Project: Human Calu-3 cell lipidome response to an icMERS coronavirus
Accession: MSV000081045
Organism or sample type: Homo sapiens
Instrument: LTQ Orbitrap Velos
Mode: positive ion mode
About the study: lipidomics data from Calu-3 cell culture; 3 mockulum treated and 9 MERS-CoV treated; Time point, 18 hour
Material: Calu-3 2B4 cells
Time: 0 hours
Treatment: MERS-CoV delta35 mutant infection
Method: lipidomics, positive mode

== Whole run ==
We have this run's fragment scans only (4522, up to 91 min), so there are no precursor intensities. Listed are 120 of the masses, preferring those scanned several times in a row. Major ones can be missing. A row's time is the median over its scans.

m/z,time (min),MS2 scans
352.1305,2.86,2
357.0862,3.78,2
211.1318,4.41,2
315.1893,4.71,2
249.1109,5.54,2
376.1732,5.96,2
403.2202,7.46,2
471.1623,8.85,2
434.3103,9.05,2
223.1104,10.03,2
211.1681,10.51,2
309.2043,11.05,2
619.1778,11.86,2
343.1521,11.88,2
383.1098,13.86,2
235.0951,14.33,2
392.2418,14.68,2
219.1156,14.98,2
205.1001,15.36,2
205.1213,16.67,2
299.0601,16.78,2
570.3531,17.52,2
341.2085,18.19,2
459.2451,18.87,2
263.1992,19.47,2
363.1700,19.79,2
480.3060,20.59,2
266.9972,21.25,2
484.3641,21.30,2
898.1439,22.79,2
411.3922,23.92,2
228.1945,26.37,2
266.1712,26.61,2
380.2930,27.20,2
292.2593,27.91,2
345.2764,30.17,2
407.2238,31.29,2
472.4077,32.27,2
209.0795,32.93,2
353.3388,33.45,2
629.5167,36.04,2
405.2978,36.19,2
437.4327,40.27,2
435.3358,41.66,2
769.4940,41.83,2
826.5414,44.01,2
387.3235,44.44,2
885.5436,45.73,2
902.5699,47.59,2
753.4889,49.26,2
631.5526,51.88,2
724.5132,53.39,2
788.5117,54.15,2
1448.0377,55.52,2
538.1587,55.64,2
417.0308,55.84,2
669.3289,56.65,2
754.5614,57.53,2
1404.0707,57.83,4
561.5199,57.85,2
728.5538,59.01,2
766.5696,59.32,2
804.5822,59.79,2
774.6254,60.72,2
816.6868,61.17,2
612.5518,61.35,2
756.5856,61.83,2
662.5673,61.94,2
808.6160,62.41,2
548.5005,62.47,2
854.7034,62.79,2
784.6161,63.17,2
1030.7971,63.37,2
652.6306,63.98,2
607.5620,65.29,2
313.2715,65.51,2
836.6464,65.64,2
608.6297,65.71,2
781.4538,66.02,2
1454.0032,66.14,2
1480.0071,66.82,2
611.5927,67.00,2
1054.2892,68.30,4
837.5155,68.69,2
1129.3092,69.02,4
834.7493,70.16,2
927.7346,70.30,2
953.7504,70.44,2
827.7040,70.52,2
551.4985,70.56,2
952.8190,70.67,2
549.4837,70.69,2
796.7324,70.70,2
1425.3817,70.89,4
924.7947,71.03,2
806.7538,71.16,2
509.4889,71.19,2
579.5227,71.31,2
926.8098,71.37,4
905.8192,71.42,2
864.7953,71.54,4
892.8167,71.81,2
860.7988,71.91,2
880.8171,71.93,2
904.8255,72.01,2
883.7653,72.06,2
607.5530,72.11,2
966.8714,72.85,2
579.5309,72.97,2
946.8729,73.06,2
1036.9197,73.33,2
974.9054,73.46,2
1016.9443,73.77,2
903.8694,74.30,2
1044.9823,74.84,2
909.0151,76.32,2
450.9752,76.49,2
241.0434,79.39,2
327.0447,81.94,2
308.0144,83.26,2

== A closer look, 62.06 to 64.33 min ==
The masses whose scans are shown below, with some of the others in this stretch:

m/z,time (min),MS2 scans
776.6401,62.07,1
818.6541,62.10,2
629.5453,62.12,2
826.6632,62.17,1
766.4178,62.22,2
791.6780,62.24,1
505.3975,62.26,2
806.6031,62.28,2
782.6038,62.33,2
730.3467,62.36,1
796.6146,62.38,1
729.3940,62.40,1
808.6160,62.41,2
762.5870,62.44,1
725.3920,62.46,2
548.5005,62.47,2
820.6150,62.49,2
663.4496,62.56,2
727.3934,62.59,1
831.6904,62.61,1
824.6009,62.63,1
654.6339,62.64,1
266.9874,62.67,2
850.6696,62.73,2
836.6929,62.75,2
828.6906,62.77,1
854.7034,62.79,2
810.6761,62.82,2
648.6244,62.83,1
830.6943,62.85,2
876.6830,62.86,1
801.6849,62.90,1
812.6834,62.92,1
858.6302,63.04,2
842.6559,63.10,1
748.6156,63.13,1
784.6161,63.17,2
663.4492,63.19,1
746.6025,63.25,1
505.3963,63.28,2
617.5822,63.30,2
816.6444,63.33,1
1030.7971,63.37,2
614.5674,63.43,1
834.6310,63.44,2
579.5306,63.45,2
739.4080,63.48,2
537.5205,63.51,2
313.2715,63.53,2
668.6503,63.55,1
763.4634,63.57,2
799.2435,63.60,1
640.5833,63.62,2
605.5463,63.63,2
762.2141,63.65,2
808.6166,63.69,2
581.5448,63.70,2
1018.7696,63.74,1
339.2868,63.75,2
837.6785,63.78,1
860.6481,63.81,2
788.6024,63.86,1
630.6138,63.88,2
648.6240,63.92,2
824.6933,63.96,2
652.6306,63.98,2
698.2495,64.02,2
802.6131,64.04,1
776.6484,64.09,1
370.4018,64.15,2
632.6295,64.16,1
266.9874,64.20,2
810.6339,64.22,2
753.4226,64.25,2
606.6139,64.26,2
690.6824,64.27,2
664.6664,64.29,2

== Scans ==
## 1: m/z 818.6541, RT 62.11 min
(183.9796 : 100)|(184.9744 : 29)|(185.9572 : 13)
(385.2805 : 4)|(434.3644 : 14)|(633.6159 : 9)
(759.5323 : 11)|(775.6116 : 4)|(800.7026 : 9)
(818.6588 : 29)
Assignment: Ion C46H93NO8P+, likely [M+H]+ of C46H92NO8P; structure open. (p = 0.92). Class: Glycerophospholipids. This scan alone may not settle the call.
Annotated peaks: 818.6588 precursor | 633.6159 C42H81O3+ (C4H12NO5P lost)

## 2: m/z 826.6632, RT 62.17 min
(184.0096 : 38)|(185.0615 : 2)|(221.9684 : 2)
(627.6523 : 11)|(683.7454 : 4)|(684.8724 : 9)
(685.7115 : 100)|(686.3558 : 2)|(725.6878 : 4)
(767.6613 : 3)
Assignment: Tentative composition C48H93NO7P+. Another ion of the same compound would help confirm this.

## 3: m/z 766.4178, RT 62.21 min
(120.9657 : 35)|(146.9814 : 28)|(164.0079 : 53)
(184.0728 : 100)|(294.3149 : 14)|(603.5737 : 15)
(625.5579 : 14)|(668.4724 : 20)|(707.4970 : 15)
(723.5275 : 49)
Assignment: No confident match or formula.

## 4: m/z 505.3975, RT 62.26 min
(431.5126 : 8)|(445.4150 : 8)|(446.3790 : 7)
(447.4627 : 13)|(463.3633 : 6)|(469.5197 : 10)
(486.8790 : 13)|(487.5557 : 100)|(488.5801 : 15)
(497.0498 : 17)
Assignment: Tentative composition C30H53N2O4+. This scan alone may not settle the call.

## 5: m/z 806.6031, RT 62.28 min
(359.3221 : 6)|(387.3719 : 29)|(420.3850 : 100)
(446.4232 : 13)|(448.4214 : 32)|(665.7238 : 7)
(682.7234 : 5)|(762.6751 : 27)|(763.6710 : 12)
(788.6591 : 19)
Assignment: Composition C47H85NO7P+; not identified further. This scan alone may not settle the call.

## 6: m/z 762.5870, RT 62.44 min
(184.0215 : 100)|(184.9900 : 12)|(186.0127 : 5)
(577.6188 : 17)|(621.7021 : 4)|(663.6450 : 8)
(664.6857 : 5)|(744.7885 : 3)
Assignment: Tentative composition C42H83NO8P+. What was isolated is the M+2 isotope of that ion.

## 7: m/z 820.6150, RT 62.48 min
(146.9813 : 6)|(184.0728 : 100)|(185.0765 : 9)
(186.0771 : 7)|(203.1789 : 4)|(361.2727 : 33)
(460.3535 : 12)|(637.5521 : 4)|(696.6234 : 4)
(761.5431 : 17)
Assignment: Ion C48H87NO7P+, likely [M+H]+ of C48H86NO7P; structure open. (p = 0.86). Class: Glycerophospholipids.
Annotated peaks: 761.5431 C45H78O7P+ (C3H9N lost) | 460.3535 C25H51NO4P+ | 361.2727 C23H37O3+ | 184.0728 C5H15NO4P+

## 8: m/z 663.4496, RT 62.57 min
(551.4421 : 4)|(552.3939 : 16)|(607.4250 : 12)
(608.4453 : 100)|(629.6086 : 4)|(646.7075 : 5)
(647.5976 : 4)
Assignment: Composition C42H64O4P+; not identified further. This scan alone may not settle the call. Much of the strong signal is not assigned to this ion.

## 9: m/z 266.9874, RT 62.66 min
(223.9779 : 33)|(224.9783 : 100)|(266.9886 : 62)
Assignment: Reads as inorganic or metal-containing ion. (p = 0.80)

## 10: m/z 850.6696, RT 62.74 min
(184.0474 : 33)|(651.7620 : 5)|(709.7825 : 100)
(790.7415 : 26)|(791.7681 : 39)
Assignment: Tentative composition C48H93NNaO9+. Another ion of the same compound would help confirm this.

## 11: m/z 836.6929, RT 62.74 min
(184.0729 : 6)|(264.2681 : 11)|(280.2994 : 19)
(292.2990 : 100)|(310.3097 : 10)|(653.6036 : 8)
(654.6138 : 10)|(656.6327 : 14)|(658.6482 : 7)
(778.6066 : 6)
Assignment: A weak lead: HexCer 44:3;O2, C50H93NO8, [M+H]+. (p = 0.64).
Annotated peaks: 658.6482 C44H84NO2+ (C6H10O6 lost) | 656.6327 C44H82NO2+ (C6H12O6 lost) | 653.6036 C41H81O5+ (C9H13NO3 lost) | 310.3097 C20H40NO+ | 292.2990 C20H38N+ | 280.2994 C19H38N+ | 264.2681 C18H34N+

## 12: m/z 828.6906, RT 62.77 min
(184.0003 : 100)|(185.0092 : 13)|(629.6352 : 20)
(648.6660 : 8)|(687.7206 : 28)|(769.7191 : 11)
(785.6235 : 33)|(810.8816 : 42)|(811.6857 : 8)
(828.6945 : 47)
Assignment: Tentative composition C48H94NO9+. This scan alone may not settle the call. (p = 0.70).
Annotated peaks: 828.6945 precursor | 648.6660 C43H86NO2+ (C5H8O7 lost) | 184.0003 C7H4O6+•

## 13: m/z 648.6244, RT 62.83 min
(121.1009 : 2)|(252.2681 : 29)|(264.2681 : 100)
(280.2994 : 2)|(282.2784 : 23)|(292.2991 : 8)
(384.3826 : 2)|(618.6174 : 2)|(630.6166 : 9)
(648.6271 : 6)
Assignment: [M+H]+ of Cer 18:1;O2/24:1, C42H81NO3 (rule-based lipid annotation).
Annotated peaks: 648.6271 precursor | 630.6166 C42H80NO2+ (H2O lost) | 292.2991 C20H38N+ | 282.2784 C18H36NO+ | 264.2681 C18H34N+ | 252.2681 C17H34N+

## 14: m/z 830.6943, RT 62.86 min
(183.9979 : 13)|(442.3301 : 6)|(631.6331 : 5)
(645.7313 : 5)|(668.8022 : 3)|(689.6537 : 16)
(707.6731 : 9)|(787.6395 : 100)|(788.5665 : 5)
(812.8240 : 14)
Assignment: Ion C48H97NO7P+, likely [M+H]+ of C48H96NO7P; structure open. (p = 0.87). Class: Glycerophospholipids. This scan alone may not settle the call.
Annotated peaks: 689.6537 C42H90O4P+ (C6H7NO3 lost) | 442.3301 C28H44NO3+

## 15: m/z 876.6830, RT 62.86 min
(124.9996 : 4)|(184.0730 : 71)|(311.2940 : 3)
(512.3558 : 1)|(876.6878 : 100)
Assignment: [M+H]+ of PC O-44:6, C52H94NO7P (rule-based lipid annotation).
Annotated peaks: 876.6878 precursor | 311.2940 C20H39O2+ | 184.0730 C5H15NO4P+ | 124.9996 C2H6O4P+

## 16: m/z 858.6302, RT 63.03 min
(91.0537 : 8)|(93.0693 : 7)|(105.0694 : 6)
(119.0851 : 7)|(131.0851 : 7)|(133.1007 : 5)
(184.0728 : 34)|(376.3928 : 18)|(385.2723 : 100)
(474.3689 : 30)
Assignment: Composition C51H89NO7P+; not identified further. (p = 0.98).
Annotated peaks: 474.3689 C26H53NO4P+ | 385.2723 C25H37O3+ | 376.3928 C26H50N+ | 184.0728 C5H15NO4P+ | 133.1007 C10H13+ | 131.0851 C10H11+ | 119.0851 C9H11+ | 105.0694 C8H9+ | 93.0693 C7H9+ | 91.0537 C7H7+

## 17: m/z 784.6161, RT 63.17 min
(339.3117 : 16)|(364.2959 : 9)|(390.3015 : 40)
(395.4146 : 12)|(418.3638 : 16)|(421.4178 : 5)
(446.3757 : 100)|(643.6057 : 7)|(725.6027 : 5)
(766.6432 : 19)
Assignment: A weak lead: PE O-40:3, C45H86NO7P, [M+H]+. This scan alone may not settle the call. (p = 0.69).
Annotated peaks: 446.3757 C25H53NO3P+ | 364.2959 C19H43NO3P+

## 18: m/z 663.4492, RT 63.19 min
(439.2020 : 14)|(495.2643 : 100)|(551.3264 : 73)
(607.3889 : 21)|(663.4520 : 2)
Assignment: Likely Tris(2,4-di-tert-butylphenyl)phosphate, CC(C)(C)c1ccc(OP(=O)(Oc2ccc(C(C)(C)C)cc2C(C)(C)C)Oc2ccc(C(C)(C)C)cc2C(C)(C)C)c(C(C)(C)C)c1 or a close isomer (C42H63O4P, [M+H]+). (p = 0.75). Class: Organic phosphoric acids and derivatives.
Chance of each structure for C42H63O4P [M+H]+: Tris(2,4-di-tert-butylphenyl)phosphate, CC(C)(C)c1ccc(OP(=O)(Oc2ccc(C(C)(C)C)cc2C(C)(C)C)Oc2ccc(C(C)(C)C)cc2C(C)(C)C)c(C(C)(C)C)c1: 0.40 | tris(3,5-ditert-butylphenyl) phosphate, CC(C)(C)c1cc(OP(=O)(Oc2cc(C(C)(C)C)cc(C(C)(C)C)c2)Oc2cc(C(C)(C)C)cc(C(C)(C)C)c2)cc(C(C)(C)C)c1: 0.04 | other: 0.56
Annotated peaks: 663.4520 precursor | 607.3889 C38H56O4P+ (C4H8 lost) | 551.3264 C34H48O4P+ (C8H16 lost) | 495.2643 C30H40O4P+ (C12H24 lost) | 439.2020 C26H32O4P+

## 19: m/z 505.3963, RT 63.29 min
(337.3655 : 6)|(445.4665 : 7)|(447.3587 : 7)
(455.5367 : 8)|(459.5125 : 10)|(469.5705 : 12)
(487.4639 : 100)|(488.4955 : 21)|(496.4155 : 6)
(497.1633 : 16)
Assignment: Tentative composition C30H53N2O4+. This scan alone may not settle the call.

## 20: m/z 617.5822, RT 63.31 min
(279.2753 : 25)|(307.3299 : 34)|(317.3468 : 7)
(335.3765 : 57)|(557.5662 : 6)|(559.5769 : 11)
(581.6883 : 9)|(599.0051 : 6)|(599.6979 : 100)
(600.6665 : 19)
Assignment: Tentative composition C41H77O3+. This scan alone may not settle the call. Much of the strong signal is not assigned to this ion.

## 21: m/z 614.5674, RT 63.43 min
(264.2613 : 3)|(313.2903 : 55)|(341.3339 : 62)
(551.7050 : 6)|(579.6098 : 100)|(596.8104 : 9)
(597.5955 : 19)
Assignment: Tentative composition C37H76NO5+. This scan alone may not settle the call. Much of the strong signal is not assigned to this ion.

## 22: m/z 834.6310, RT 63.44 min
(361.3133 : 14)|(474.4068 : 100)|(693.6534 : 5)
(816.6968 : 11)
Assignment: Composition C49H89NO7P+; not identified further. (p = 0.91). Class: Glycerophospholipids. This scan alone may not settle the call.
Annotated peaks: 693.6534 C48H85O2+ (CH4NO5P lost) | 474.4068 C27H57NO3P+

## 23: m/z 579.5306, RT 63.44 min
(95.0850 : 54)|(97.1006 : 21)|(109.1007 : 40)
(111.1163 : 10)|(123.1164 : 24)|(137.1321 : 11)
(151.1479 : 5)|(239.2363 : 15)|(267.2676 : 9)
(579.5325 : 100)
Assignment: Tentative composition C37H71O4+.
Annotated peaks: 579.5325 precursor | 267.2676 C18H35O+ | 239.2363 C16H31O+ | 151.1479 C11H19+ | 137.1321 C10H17+ | 123.1164 C9H15+ | 111.1163 C8H15+ | 109.1007 C8H13+ | 97.1006 C7H13+ | 95.0850 C7H11+

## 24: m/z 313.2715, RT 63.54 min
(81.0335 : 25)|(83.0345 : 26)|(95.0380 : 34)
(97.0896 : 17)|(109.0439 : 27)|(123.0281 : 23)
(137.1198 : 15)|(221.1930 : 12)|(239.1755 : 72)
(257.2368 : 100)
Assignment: Composition C19H37O3+; not identified further. This scan alone may not settle the call. Much of the strong signal is not assigned to this ion.

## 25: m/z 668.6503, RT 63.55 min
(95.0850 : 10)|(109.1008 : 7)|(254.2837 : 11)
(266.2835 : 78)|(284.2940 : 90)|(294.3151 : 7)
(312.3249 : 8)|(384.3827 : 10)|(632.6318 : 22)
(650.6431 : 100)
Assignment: Ion C42H86NO4+, likely [M+H]+ of C42H85NO4; structure open. (p = 0.99). Class: Sphingolipids.
Annotated peaks: 650.6431 C42H84NO3+ (H2O lost) | 632.6318 C42H82NO2+ (2 H2O lost) | 384.3827 C24H50NO2+ | 312.3249 C20H42NO+ | 294.3151 C20H40N+ | 284.2940 C18H38NO+ | 266.2835 C18H36N+ | 254.2837 C17H36N+ | 109.1008 C8H13+ | 95.0850 C7H11+

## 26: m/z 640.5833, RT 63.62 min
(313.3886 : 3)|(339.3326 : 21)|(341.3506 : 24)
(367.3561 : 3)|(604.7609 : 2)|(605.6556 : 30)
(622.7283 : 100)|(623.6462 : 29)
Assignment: Tentative composition C39H78NO5+. Much of the strong signal is not assigned to this ion.

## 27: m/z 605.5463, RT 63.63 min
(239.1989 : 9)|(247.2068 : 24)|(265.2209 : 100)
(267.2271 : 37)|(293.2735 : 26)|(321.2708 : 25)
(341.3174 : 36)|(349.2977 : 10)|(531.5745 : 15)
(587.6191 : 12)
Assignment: Tentative composition C39H73O4+.

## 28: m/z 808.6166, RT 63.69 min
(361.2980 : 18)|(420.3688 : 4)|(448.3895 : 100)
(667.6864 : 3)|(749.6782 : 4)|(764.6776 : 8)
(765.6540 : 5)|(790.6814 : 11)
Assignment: Composition C47H87NO7P+; not identified further. (p = 0.97). Class: Glycerophospholipids. This scan alone may not settle the call.
Annotated peaks: 448.3895 C25H55NO3P+ | 361.2980 C23H39NO2+•

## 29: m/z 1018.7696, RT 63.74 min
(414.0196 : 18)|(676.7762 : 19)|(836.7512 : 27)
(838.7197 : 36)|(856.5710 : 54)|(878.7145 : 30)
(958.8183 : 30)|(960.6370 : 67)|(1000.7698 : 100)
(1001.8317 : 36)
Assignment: Tentative composition C56H108NO14+.

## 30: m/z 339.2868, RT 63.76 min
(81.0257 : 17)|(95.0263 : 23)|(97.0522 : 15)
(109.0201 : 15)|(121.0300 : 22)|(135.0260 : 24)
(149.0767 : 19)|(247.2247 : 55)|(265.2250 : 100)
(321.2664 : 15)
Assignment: Composition C21H39O3+; not identified further. This scan alone may not settle the call. Much of the strong signal is not assigned to this ion.

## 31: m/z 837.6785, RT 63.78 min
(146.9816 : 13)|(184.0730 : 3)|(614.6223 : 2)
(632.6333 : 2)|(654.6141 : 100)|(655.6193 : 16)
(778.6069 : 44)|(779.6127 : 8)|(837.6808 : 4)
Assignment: Ion C47H95N2NaO6P+, likely [M+Na]+ of C47H95N2O6P; structure open. (p = 0.99). Class: Sphingolipids.
Annotated peaks: 837.6808 precursor | 778.6069 C44H86NNaO6P+ (C3H9N lost) | 146.9816 C2H5NaO4P+

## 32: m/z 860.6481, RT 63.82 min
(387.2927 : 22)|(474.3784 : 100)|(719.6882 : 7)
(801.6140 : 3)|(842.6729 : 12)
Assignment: Composition C51H91NO7P+; not identified further. This scan alone may not settle the call.

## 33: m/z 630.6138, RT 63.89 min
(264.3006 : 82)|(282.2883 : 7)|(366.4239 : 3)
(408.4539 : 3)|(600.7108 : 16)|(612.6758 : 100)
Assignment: Composition C42H80NO2+; not identified further. This scan alone may not settle the call. Much of the strong signal is not assigned to this ion.

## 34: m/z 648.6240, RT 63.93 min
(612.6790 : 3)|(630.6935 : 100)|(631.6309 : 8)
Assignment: Tentative composition C42H82NO3+. This scan alone may not settle the call. Much of the strong signal is not assigned to this ion.

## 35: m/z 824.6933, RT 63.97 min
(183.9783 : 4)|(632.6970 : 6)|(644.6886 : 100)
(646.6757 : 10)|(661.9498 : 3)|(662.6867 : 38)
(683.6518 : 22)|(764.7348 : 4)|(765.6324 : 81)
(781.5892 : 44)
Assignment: Tentative composition C49H94NO8+. This scan alone may not settle the call.

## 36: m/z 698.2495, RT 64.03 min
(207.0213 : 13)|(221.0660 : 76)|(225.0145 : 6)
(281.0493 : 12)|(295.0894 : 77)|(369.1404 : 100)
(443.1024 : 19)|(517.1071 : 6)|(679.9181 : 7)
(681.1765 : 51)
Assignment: Reads as siloxane background ion. This scan alone may not settle the call. (p = 0.93)

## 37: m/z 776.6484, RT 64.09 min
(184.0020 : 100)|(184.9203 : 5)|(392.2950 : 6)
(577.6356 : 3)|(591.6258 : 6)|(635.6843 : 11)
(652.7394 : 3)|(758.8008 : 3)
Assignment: Tentative composition C44H91NO7P+. This scan alone may not settle the call.

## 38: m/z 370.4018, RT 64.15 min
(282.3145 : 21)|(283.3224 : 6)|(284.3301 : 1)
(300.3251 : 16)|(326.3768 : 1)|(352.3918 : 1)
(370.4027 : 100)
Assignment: Composition C24H52NO+; not identified further. (p = 0.99). Class: Organonitrogen compounds.
Annotated peaks: 370.4027 precursor | 352.3918 C24H50N+ (H2O lost) | 300.3251 C19H42NO+ (C5H10 lost) | 284.3301 C19H42N+ (C5H10O lost) | 282.3145 C19H40N+ (C5H12O lost)

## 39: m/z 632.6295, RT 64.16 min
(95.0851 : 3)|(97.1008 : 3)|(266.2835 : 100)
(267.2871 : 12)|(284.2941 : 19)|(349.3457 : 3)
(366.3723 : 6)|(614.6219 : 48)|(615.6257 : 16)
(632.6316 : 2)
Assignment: Composition C42H82NO2+; not identified further. (p = 1.00).
Annotated peaks: 632.6316 precursor | 614.6219 C42H80NO+ (H2O lost) | 366.3723 C24H48NO+ | 284.2941 C18H38NO+ | 266.2835 C18H36N+

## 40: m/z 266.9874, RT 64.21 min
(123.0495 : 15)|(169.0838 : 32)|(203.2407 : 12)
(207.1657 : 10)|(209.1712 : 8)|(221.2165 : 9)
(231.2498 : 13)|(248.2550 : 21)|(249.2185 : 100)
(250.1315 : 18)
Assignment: Reads as inorganic or metal-containing ion. This scan alone may not settle the call. (p = 0.78)

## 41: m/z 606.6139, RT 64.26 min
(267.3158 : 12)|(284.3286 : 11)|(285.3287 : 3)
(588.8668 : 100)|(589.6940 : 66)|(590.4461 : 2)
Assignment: Composition C40H80NO2+; not identified further. This scan alone may not settle the call. Much of the strong signal is not assigned to this ion.

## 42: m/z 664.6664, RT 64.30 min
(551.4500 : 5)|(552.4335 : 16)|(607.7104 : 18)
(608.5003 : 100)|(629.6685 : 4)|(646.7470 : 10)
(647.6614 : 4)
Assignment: Reads as inorganic or metal-containing ion. (p = 0.80)

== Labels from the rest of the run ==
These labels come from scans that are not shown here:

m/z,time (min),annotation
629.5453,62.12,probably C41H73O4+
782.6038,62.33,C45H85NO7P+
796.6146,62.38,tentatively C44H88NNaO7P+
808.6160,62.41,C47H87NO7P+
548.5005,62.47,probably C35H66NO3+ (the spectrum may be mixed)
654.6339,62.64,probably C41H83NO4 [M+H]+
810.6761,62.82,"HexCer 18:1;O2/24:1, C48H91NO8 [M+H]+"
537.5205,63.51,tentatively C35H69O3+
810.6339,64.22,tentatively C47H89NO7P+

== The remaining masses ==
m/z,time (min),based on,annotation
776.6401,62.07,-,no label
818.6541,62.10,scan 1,probably C46H92NO8P [M+H]+
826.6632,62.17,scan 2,tentatively C48H93NO7P+
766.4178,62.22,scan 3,no label
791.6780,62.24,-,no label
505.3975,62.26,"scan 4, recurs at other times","tentatively C30H53N2O4+ (perhaps background, or a peak's tail)"
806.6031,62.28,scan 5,probably C47H85NO7P+
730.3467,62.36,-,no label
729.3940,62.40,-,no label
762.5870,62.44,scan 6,perhaps an isotope peak of C42H83NO8P+
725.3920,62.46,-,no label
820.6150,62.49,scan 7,probably C48H86NO7P [M+H]+
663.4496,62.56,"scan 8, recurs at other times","probably C42H64O4P+ (the spectrum may be mixed) (perhaps background, or a peak's tail)"
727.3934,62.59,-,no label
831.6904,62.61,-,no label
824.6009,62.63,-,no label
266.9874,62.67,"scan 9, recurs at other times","probably an inorganic or metal-containing ion (perhaps background, or a peak's tail)"
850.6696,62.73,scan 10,tentatively C48H93NNaO9+
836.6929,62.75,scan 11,"tentatively HexCer 44:3;O2, C50H93NO8 [M+H]+"
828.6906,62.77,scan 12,tentatively C48H94NO9+
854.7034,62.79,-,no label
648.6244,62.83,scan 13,"Cer 18:1;O2/24:1, C42H81NO3 [M+H]+"
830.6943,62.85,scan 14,probably C48H96NO7P [M+H]+
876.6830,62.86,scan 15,"PC O-44:6, C52H94NO7P [M+H]+"
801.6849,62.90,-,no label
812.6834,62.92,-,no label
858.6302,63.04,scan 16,C51H89NO7P+
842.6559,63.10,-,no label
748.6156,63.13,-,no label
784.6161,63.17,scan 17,"tentatively PE O-40:3, C45H86NO7P [M+H]+"
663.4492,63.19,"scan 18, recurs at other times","likely Tris(2,4-di-tert-butylphenyl)phosphate or an isomer, C42H63O4P [M+H]+, usually a lab contaminant (perhaps background, or a peak's tail)"
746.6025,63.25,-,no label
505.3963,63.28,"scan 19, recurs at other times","tentatively C30H53N2O4+ (perhaps background, or a peak's tail)"
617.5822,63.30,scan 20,tentatively C41H77O3+ (the spectrum may be mixed)
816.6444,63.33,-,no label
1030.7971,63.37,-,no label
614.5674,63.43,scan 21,tentatively C37H76NO5+ (the spectrum may be mixed)
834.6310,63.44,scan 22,probably C49H89NO7P+
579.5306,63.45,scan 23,tentatively C37H71O4+
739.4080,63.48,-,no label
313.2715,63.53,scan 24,probably C19H37O3+ (the spectrum may be mixed)
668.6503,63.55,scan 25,probably C42H85NO4 [M+H]+
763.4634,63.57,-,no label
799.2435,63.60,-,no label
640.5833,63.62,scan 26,tentatively C39H78NO5+ (the spectrum may be mixed)
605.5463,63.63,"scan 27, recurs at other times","tentatively C39H73O4+ (perhaps background, or a peak's tail)"
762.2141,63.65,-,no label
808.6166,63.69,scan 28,probably C47H87NO7P+
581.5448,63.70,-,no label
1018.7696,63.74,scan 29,tentatively C56H108NO14+
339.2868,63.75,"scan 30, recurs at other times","probably C21H39O3+ (the spectrum may be mixed) (perhaps background, or a peak's tail)"
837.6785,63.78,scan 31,probably C47H95N2O6P [M+Na]+
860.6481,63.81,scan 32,probably C51H91NO7P+
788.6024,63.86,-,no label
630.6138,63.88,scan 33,probably C42H80NO2+ (the spectrum may be mixed)
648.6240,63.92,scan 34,tentatively C42H82NO3+ (the spectrum may be mixed)
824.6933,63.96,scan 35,tentatively C49H94NO8+
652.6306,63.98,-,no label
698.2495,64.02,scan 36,probably a siloxane background ion
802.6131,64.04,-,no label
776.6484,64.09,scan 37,tentatively C44H91NO7P+
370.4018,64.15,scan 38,C24H52NO+
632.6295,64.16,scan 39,C42H82NO2+
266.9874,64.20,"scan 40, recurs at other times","probably an inorganic or metal-containing ion (perhaps background, or a peak's tail)"
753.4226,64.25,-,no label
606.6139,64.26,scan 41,probably C40H80NO2+ (the spectrum may be mixed)
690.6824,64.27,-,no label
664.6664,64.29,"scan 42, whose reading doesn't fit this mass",no label